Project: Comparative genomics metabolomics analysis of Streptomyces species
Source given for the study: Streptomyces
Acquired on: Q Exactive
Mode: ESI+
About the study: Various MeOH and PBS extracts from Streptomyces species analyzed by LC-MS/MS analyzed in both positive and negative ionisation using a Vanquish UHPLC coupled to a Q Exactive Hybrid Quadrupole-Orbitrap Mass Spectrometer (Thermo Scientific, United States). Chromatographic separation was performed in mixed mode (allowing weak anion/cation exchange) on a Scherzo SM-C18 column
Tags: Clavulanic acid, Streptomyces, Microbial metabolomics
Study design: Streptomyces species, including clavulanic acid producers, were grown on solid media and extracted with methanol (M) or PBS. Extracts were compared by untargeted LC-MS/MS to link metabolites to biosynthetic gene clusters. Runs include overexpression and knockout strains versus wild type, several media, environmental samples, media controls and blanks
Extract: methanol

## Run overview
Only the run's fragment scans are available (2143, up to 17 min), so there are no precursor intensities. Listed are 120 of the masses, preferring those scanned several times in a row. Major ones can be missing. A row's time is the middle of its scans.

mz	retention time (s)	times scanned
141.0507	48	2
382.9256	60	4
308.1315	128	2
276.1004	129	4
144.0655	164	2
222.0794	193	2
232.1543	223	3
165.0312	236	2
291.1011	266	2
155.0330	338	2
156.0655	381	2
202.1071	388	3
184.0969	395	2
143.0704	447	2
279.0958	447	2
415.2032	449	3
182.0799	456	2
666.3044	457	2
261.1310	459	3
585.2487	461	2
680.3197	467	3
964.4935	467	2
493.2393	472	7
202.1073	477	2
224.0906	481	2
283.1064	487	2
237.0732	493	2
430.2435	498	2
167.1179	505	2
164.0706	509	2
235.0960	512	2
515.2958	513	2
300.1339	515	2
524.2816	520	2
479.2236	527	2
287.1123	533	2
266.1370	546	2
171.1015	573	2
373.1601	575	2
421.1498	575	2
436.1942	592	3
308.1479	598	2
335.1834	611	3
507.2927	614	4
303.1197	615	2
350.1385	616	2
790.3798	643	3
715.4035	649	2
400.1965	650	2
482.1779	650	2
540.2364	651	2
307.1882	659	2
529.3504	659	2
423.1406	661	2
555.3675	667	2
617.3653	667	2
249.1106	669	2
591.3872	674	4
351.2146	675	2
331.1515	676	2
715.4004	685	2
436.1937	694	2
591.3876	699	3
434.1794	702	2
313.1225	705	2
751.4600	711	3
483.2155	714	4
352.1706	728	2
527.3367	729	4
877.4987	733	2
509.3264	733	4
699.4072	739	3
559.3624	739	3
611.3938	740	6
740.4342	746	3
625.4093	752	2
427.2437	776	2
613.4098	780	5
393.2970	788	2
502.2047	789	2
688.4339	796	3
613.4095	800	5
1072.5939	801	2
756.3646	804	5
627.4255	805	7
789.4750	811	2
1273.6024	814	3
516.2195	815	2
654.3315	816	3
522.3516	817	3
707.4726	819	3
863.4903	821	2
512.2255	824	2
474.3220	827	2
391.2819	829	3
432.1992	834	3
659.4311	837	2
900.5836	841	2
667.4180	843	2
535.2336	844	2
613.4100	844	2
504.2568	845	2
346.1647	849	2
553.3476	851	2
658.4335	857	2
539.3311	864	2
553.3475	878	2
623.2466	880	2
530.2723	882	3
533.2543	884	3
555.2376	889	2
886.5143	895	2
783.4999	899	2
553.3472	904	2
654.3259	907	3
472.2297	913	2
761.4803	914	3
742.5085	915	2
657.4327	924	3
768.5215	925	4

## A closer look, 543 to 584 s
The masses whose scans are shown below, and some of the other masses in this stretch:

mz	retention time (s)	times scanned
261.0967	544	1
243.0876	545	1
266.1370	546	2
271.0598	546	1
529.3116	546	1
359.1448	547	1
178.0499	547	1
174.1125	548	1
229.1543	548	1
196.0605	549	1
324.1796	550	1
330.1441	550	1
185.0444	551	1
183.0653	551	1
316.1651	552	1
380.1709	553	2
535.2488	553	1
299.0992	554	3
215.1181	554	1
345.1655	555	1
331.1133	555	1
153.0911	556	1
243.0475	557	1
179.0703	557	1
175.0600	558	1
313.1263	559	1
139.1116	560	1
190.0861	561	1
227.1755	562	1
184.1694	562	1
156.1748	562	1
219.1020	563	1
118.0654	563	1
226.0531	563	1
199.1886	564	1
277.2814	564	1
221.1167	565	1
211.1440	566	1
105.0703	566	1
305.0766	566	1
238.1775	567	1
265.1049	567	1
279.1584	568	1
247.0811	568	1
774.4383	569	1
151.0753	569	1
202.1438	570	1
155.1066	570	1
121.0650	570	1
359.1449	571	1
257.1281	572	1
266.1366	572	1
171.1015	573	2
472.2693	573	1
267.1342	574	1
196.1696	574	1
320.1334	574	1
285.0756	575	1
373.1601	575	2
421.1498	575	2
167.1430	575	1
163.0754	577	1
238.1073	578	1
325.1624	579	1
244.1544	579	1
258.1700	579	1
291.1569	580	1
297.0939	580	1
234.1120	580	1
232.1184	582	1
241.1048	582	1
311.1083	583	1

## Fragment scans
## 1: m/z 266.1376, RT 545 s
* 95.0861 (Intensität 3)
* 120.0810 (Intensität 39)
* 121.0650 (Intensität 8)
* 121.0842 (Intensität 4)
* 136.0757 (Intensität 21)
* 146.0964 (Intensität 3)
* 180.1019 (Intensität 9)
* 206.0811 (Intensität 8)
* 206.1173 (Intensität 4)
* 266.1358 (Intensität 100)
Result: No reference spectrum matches. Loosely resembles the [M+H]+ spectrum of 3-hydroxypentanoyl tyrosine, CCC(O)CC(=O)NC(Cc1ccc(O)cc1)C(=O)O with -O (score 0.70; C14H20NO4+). No confident formula. Neutral losses: C2H4O2 to 206.1173, C6H10O4 to 120.0810. By mass alone: 146.0964 C10H12N+, 136.0757 C8H10NO+, 121.0650 C8H9O+, 120.0810 C8H10N+, 95.0861 C7H11+.

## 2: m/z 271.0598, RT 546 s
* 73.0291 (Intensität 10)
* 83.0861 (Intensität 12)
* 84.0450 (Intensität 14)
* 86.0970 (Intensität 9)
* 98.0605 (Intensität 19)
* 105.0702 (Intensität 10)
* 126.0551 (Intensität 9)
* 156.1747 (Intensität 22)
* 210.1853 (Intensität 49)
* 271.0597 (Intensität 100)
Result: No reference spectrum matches. No confident formula. By mass alone: 126.0551 C6H8NO2+, 105.0702 C8H9+, 98.0605 C5H8NO+, 86.0970 C5H12N+, 84.0450 C4H6NO+, 83.0861 C6H11+, 73.0291 C3H5O2+.

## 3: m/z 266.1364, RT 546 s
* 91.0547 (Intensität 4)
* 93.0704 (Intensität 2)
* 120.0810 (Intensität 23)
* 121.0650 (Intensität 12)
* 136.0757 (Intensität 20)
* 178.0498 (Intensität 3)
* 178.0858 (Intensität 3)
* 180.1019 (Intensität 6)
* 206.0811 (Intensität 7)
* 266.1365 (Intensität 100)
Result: Likely formula C12H21NO4 ([M+Na]+, ion C12H21NNaO4+). Likely class: Carboxylic acids and derivatives. A better scan would help confirm this.
Peaks: 91.0547 C7H7+; 93.0704 C7H9+; 120.0810 C8H10N+; 121.0650 C8H9O+; 136.0757 C8H10NO+; 178.0858 C10H12NO2+; 180.1019 C10H14NO2+; 266.1365 C12H21NNaO4+ precursor

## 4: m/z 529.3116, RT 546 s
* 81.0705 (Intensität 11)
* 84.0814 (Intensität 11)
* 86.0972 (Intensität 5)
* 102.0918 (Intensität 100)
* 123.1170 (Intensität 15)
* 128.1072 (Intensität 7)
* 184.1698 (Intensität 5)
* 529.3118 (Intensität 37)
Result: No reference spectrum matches. Formula candidates: C26H45N2O9+ 0.44. By mass alone: 128.1072 C7H14NO+, 123.1170 C9H15+, 102.0918 C5H12NO+, 86.0972 C5H12N+, 84.0814 C5H10N+, 81.0705 C6H9+.

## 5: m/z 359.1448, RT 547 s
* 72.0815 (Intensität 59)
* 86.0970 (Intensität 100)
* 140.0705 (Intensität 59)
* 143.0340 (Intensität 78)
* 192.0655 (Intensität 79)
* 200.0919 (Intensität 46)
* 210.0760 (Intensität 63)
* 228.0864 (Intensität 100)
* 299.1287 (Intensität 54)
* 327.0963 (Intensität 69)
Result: Tentative composition C15H23N2O8+.
Peaks: 72.0815 C4H10N+; 86.0970 C5H12N+; 140.0705 C7H10NO2+; 143.0340 C6H7O4+; 192.0655 C10H10NO3+; 200.0919 C9H14NO4+; 210.0760 C10H12NO4+; 228.0864 C10H14NO5+; 327.0963 C14H17NO8+•

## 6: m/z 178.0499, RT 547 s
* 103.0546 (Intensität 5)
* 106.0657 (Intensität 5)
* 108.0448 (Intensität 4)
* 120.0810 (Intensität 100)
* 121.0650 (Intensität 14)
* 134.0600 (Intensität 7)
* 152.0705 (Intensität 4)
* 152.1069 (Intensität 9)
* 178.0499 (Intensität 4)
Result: Tentative composition C9H8NO3+. Some main peaks are unassigned, so the spectrum may be mixed.

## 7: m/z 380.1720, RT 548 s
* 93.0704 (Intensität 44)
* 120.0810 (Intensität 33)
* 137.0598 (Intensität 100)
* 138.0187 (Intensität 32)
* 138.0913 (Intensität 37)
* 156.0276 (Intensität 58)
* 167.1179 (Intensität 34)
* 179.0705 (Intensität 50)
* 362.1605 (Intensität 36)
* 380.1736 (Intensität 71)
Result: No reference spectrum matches. No confident formula. By mass alone: 120.0810 C8H10N+, 93.0704 C7H9+.

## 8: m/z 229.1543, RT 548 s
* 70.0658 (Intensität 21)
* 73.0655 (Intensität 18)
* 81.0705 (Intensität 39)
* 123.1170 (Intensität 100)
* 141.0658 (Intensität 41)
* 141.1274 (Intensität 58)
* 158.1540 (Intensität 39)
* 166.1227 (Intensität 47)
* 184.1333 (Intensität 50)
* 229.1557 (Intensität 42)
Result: Tentative composition C11H21N2O3+.
Peaks: 70.0658 C4H8N+; 73.0655 C4H9O+; 81.0705 C6H9+; 123.1170 C9H15+; 141.0658 C6H9N2O2+; 141.1274 C9H17O+; 158.1540 C9H20NO+; 166.1227 C10H16NO+; 184.1333 C10H18NO2+; 229.1557 C11H21N2O3+ precursor

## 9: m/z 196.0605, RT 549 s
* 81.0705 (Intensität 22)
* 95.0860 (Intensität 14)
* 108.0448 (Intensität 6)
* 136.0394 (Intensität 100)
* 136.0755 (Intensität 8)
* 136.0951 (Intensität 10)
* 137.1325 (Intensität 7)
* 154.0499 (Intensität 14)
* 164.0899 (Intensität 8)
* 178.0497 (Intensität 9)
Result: Likely formula C9H9NO4 ([M+H]+, ion C9H10NO4+). Likely class: Benzene and substituted derivatives.
Peaks: 81.0705 C6H9+; 108.0448 C6H6NO+; 136.0394 C7H6NO2+; 154.0499 C7H8NO3+; 178.0497 C9H8NO3+
Ranked candidates for C9H9NO4 [M+H]+: 4-acetamidosalicylic acid, CC(=O)Nc1ccc(C(=O)O)c(O)c1, p=0.09; N-Acetyl Mesalazine, CC(=O)Nc1ccc(O)c(C(=O)O)c1, p=0.07; 3-Acetamido-4-hydroxybenzoic acid, CC(=O)Nc1cc(C(=O)O)ccc1O, p=0.03; not listed, p=0.81

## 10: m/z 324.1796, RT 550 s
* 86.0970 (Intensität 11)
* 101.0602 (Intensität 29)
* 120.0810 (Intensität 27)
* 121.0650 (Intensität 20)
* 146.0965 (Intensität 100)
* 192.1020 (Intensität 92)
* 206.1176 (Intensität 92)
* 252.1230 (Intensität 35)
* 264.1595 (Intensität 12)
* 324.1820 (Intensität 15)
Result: Tentative composition C17H26NO5+.
Peaks: 86.0970 C5H12N+; 101.0602 C5H9O2+; 120.0810 C8H10N+; 121.0650 C8H9O+; 146.0965 C10H12N+; 192.1020 C11H14NO2+; 206.1176 C12H16NO2+; 252.1230 C13H18NO4+; 264.1595 C15H22NO3+; 324.1820 C17H26NO5+ precursor

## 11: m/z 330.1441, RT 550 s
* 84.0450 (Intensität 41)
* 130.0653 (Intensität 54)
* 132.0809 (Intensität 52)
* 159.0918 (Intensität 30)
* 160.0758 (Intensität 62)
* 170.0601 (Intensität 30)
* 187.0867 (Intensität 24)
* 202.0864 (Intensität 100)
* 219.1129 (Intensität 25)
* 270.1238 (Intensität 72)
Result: Likely formula C17H19N3O4 ([M+H]+, ion C17H20N3O4+).
Peaks: 84.0450 C4H6NO+; 130.0653 C9H8N+; 132.0809 C9H10N+; 159.0918 C10H11N2+; 160.0758 C10H10NO+; 170.0601 C11H8NO+; 187.0867 C11H11N2O+; 202.0864 C12H12NO2+; 219.1129 C12H15N2O2+; 270.1238 C15H16N3O2+

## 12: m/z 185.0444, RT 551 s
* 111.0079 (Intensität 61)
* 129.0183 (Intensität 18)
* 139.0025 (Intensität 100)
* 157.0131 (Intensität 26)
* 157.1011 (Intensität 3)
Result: Composition C8H9O5+; not identified further.
Peaks: 111.0079 C5H3O3+; 129.0183 C5H5O4+; 157.0131 C6H5O5+

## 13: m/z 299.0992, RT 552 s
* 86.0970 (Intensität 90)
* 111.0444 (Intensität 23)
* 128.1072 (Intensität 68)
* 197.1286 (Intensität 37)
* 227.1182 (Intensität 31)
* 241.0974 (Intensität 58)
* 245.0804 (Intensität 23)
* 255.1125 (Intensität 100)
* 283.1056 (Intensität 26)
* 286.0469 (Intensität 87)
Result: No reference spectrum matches. No confident formula. By mass alone: 128.1072 C7H14NO+, 111.0444 C6H7O2+, 86.0970 C5H12N+.

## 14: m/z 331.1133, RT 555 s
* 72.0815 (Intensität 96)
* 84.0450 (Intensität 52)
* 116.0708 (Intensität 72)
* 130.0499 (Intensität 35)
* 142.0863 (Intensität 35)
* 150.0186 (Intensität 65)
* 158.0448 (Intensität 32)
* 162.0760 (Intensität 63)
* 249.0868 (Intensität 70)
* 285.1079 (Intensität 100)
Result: Likely formula C13H18N2O8 ([M+H]+, ion C13H19N2O8+).
Peaks: 72.0815 C4H10N+; 84.0450 C4H6NO+; 116.0708 C5H10NO2+; 130.0499 C5H8NO3+; 142.0863 C7H12NO2+; 150.0186 C7H4NO3+; 158.0448 C6H8NO4+; 162.0760 C6H12NO4+; 249.0868 C12H13N2O4+; 285.1079 C12H17N2O6+

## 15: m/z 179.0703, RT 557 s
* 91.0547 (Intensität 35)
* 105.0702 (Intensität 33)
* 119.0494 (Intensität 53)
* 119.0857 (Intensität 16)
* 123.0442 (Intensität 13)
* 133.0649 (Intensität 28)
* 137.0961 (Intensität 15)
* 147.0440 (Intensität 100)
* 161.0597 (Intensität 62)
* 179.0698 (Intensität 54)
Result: Formula C10H10O3, ion [M+H]+. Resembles Coniferyl aldehyde (COc1cc(C=CC=O)ccc1O) but not peak for peak; possibly an isomer.
Peaks: 91.0547 C7H7+; 105.0702 C8H9+; 119.0494 C8H7O+; 123.0442 C7H7O2+; 133.0649 C9H9O+; 147.0440 C9H7O2+; 161.0597 C10H9O2+; 179.0698 C10H11O3+ precursor

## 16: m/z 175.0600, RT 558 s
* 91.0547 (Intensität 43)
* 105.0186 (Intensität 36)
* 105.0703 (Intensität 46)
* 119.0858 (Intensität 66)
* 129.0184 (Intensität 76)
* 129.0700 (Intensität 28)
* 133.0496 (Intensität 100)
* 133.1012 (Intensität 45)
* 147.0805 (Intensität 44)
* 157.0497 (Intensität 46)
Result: Likely formula C7H10O5 ([M+H]+, ion C7H11O5+).

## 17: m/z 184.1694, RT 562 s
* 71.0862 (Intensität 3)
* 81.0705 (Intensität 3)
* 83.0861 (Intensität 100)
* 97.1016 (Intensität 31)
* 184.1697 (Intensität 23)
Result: Composition C11H22NO+; not identified further.
Peaks: 83.0861 C6H11+; 97.1016 C7H13+; 184.1697 C11H22NO+ precursor

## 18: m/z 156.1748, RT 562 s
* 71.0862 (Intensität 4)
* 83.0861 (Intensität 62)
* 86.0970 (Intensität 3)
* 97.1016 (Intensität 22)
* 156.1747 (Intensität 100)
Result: Composition C10H22N+; not identified further.
Peaks: 71.0862 C5H11+; 83.0861 C6H11+; 86.0970 C5H12N+; 97.1016 C7H13+; 156.1747 C10H22N+ precursor

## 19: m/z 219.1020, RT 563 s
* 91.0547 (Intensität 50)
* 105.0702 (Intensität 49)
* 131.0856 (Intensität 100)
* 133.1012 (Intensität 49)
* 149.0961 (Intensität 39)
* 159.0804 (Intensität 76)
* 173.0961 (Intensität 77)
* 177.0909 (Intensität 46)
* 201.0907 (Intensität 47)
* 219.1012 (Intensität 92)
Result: Composition C13H15O3+; not identified further.
Peaks: 91.0547 C7H7+; 105.0702 C8H9+; 131.0856 C10H11+; 133.1012 C10H13+; 149.0961 C10H13O+; 159.0804 C11H11O+; 173.0961 C12H13O+; 177.0909 C11H13O2+; 201.0907 C13H13O2+; 219.1012 C13H15O3+ precursor

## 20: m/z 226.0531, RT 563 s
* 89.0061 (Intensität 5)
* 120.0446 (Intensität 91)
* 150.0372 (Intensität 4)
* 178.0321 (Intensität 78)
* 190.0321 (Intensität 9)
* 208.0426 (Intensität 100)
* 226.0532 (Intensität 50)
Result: Likely formula C10H11NO3S ([M+H]+, ion C10H12NO3S+).
Peaks: 89.0061 C3H5OS+; 120.0446 C7H6NO+; 178.0321 C9H8NOS+; 190.0321 C10H8NOS+; 208.0426 C10H10NO2S+; 226.0532 C10H12NO3S+ precursor
Ranked candidates for C10H11NO3S [M+H]+: OCC1N=C(c2ccccc2O)SC1O (in silico), p=0.05; Oc1ccccc1C1=NC(C(O)O)CS1 (in silico), p=0.04; OCC1(O)CSC(c2ccccc2O)=N1 (in silico), p=0.03; not listed, p=0.88

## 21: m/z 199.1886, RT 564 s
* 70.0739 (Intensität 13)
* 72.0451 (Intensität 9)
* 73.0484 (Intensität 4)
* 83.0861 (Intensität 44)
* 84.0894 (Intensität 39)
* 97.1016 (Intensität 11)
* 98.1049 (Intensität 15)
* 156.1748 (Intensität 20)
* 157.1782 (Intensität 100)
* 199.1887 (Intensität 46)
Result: Composition C12H24NO+; not identified further. The selected precursor is its M+1 isotope peak.

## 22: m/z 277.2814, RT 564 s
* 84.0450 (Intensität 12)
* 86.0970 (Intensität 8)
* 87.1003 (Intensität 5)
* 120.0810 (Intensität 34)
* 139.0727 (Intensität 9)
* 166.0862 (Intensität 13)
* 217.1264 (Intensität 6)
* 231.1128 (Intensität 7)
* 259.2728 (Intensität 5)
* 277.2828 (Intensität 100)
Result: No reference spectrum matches. No confident formula.

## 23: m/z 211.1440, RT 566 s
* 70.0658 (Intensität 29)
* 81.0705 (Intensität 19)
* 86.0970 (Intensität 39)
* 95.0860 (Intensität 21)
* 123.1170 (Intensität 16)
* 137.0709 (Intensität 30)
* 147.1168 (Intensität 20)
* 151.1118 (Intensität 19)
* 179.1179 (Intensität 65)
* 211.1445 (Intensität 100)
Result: Composition C11H19N2O2+; not identified further.
Peaks: 70.0658 C4H8N+; 81.0705 C6H9+; 86.0970 C5H12N+; 95.0860 C7H11+; 123.1170 C9H15+; 137.0709 C7H9N2O+; 151.1118 C10H15O+; 179.1179 C10H15N2O+; 211.1445 C11H19N2O2+ precursor

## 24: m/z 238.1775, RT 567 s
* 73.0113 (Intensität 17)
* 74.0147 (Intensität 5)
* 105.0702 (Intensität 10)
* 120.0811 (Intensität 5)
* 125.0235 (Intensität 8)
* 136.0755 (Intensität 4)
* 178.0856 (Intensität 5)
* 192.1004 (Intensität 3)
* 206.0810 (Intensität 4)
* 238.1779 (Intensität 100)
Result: Composition C12H25NNaO2+; not identified further. Another ion of the same compound would help confirm this.

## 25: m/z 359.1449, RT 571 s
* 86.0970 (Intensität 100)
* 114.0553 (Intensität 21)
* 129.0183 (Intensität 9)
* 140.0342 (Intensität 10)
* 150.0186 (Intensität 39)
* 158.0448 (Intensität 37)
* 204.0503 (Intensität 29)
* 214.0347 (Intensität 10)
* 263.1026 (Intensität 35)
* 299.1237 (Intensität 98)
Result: Likely formula C15H22N2O8 ([M+H]+, ion C15H23N2O8+). Likely class: Carboxylic acids and derivatives.
Peaks: 86.0970 C5H12N+; 114.0553 C5H8NO2+; 129.0183 C5H5O4+; 140.0342 C6H6NO3+; 150.0186 C7H4NO3+; 158.0448 C6H8NO4+; 204.0503 C7H10NO6+; 214.0347 C8H8NO6+; 263.1026 C13H15N2O4+; 299.1237 C13H19N2O6+

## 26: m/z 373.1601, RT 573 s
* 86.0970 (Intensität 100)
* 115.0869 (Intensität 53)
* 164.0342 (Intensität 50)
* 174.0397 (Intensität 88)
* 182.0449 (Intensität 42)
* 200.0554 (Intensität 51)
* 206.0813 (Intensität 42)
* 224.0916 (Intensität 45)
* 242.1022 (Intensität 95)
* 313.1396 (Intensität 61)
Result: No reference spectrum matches. Formula candidates: C16H25N2O8+ 0.39. Neutral losses: C2H4O2 to 313.1396. By mass alone: 115.0869 C5H11N2O+, 86.0970 C5H12N+.

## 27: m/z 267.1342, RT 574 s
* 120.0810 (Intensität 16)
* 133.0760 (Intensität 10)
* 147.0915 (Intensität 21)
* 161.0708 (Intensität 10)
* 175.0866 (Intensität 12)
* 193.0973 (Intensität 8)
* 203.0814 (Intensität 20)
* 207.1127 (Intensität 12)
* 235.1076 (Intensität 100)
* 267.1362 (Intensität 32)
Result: Likely formula C13H18N2O4 ([M+H]+, ion C13H19N2O4+).
Peaks: 120.0810 C8H10N+; 133.0760 C8H9N2+; 147.0915 C9H11N2+; 161.0708 C9H9N2O+; 175.0866 C10H11N2O+; 193.0973 C10H13N2O2+; 203.0814 C11H11N2O2+; 207.1127 C11H15N2O2+; 235.1076 C12H15N2O3+; 267.1362 C13H19N2O4+ precursor

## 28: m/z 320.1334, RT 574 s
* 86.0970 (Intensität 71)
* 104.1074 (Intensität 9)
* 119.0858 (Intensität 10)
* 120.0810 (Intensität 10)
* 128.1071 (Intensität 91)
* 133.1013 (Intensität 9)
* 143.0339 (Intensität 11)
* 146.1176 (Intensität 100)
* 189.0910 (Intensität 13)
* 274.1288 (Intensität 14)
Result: Tentative composition C13H22NO8+.
Peaks: 86.0970 C5H12N+; 104.1074 C5H14NO+; 119.0858 C9H11+; 120.0810 C8H10N+; 128.1071 C7H14NO+; 133.1013 C10H13+; 143.0339 C6H7O4+; 146.1176 C7H16NO2+; 189.0910 C12H13O2+; 274.1288 C12H20NO6+

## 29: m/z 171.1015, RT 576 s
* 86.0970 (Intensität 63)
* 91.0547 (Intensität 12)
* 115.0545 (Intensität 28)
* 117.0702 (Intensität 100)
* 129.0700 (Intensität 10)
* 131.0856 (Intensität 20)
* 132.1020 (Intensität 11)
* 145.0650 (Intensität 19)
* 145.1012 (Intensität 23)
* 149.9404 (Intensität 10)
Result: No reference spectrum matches. No confident formula. Neutral losses: 3 H2O to 117.0702.

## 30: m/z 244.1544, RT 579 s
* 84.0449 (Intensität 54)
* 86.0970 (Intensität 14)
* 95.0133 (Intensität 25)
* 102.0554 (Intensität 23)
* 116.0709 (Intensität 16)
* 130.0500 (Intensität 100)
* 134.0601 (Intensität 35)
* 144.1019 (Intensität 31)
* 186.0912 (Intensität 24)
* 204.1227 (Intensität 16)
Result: Composition C12H22NO4+; not identified further.
Peaks: 84.0449 C4H6NO+; 86.0970 C5H12N+; 95.0133 C5H3O2+; 102.0554 C4H8NO2+; 116.0709 C5H10NO2+; 130.0500 C5H8NO3+; 134.0601 C8H8NO+; 144.1019 C7H14NO2+; 204.1227 C9H18NO4+

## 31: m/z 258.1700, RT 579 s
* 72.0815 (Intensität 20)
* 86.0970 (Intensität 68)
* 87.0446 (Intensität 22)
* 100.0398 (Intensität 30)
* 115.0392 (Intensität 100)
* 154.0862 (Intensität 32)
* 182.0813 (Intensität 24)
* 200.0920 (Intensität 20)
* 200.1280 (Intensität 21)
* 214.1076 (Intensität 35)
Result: Tentative composition C13H24NO4+.
Peaks: 72.0815 C4H10N+; 86.0970 C5H12N+; 87.0446 C4H7O2+; 100.0398 C4H6NO2+; 115.0392 C5H7O3+; 154.0862 C8H12NO2+; 200.0920 C9H14NO4+; 200.1280 C10H18NO3+; 214.1076 C10H16NO4+

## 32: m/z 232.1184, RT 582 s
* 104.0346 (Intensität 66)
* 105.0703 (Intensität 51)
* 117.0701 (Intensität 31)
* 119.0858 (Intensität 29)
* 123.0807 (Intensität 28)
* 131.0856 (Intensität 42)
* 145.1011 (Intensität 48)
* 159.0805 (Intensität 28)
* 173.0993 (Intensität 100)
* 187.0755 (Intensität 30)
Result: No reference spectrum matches. No confident formula. By mass alone: 123.0807 C8H11O+, 104.0346 C3H6NO3+.

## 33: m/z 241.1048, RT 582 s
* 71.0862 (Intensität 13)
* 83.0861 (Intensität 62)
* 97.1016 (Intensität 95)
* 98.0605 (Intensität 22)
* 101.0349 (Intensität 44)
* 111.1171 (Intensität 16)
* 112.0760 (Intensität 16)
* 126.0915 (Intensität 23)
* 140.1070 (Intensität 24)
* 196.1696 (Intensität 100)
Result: Tentative composition C10H18NaO5+. Another ion of the same compound would help confirm this.

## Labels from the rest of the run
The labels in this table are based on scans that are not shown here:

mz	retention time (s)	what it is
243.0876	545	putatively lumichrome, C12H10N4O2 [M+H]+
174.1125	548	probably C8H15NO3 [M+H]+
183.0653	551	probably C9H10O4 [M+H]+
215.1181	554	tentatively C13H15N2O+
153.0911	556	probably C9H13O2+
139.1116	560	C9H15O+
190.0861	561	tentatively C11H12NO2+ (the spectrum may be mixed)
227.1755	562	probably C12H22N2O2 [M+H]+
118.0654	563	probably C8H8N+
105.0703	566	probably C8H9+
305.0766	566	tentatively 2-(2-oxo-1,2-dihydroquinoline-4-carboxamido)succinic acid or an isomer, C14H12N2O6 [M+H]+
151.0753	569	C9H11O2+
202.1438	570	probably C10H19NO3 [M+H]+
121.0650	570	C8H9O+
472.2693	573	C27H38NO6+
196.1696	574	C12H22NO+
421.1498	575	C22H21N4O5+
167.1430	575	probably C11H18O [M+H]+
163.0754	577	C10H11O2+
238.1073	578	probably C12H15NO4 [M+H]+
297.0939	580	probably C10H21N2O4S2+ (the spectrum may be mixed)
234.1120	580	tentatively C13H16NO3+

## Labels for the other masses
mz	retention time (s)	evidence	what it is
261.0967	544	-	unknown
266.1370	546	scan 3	probably C12H21NO4 [M+Na]+
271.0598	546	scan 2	unknown
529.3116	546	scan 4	unknown
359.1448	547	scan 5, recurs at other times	tentatively C15H23N2O8+ (perhaps background, or a peak's tail)
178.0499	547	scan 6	tentatively C9H8NO3+ (the spectrum may be mixed)
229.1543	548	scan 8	tentatively C11H21N2O3+
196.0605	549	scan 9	probably C9H9NO4 [M+H]+
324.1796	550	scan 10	tentatively C17H26NO5+
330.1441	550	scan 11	probably C17H19N3O4 [M+H]+
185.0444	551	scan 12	C8H9O5+
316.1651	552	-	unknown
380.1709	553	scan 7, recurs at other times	unknown (perhaps background, or a peak's tail)
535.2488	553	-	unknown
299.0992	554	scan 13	unknown
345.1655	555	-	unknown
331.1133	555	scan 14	probably C13H18N2O8 [M+H]+
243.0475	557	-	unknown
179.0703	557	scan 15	tentatively Coniferyl aldehyde or an isomer, C10H10O3 [M+H]+
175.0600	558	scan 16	probably C7H10O5 [M+H]+
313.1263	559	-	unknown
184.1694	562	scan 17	C11H22NO+
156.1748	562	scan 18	C10H22N+
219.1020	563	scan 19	C13H15O3+
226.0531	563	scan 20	probably C10H11NO3S [M+H]+
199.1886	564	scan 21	perhaps an isotope peak of C12H24NO+
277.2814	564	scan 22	unknown
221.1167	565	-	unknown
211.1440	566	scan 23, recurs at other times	C11H19N2O2+ (perhaps background, or a peak's tail)
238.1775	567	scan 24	probably C12H25NNaO2+
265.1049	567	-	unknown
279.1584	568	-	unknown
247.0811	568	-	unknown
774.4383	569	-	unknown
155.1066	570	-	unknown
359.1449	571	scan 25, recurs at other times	probably C15H22N2O8 [M+H]+ (perhaps background, or a peak's tail)
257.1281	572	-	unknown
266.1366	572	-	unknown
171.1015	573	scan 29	unknown
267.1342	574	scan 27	probably C13H18N2O4 [M+H]+
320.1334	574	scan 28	tentatively C13H22NO8+
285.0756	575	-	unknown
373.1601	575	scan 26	unknown
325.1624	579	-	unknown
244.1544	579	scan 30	C12H22NO4+
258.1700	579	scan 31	tentatively C13H24NO4+
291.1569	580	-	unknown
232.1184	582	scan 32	unknown
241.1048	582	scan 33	tentatively C10H18NaO5+
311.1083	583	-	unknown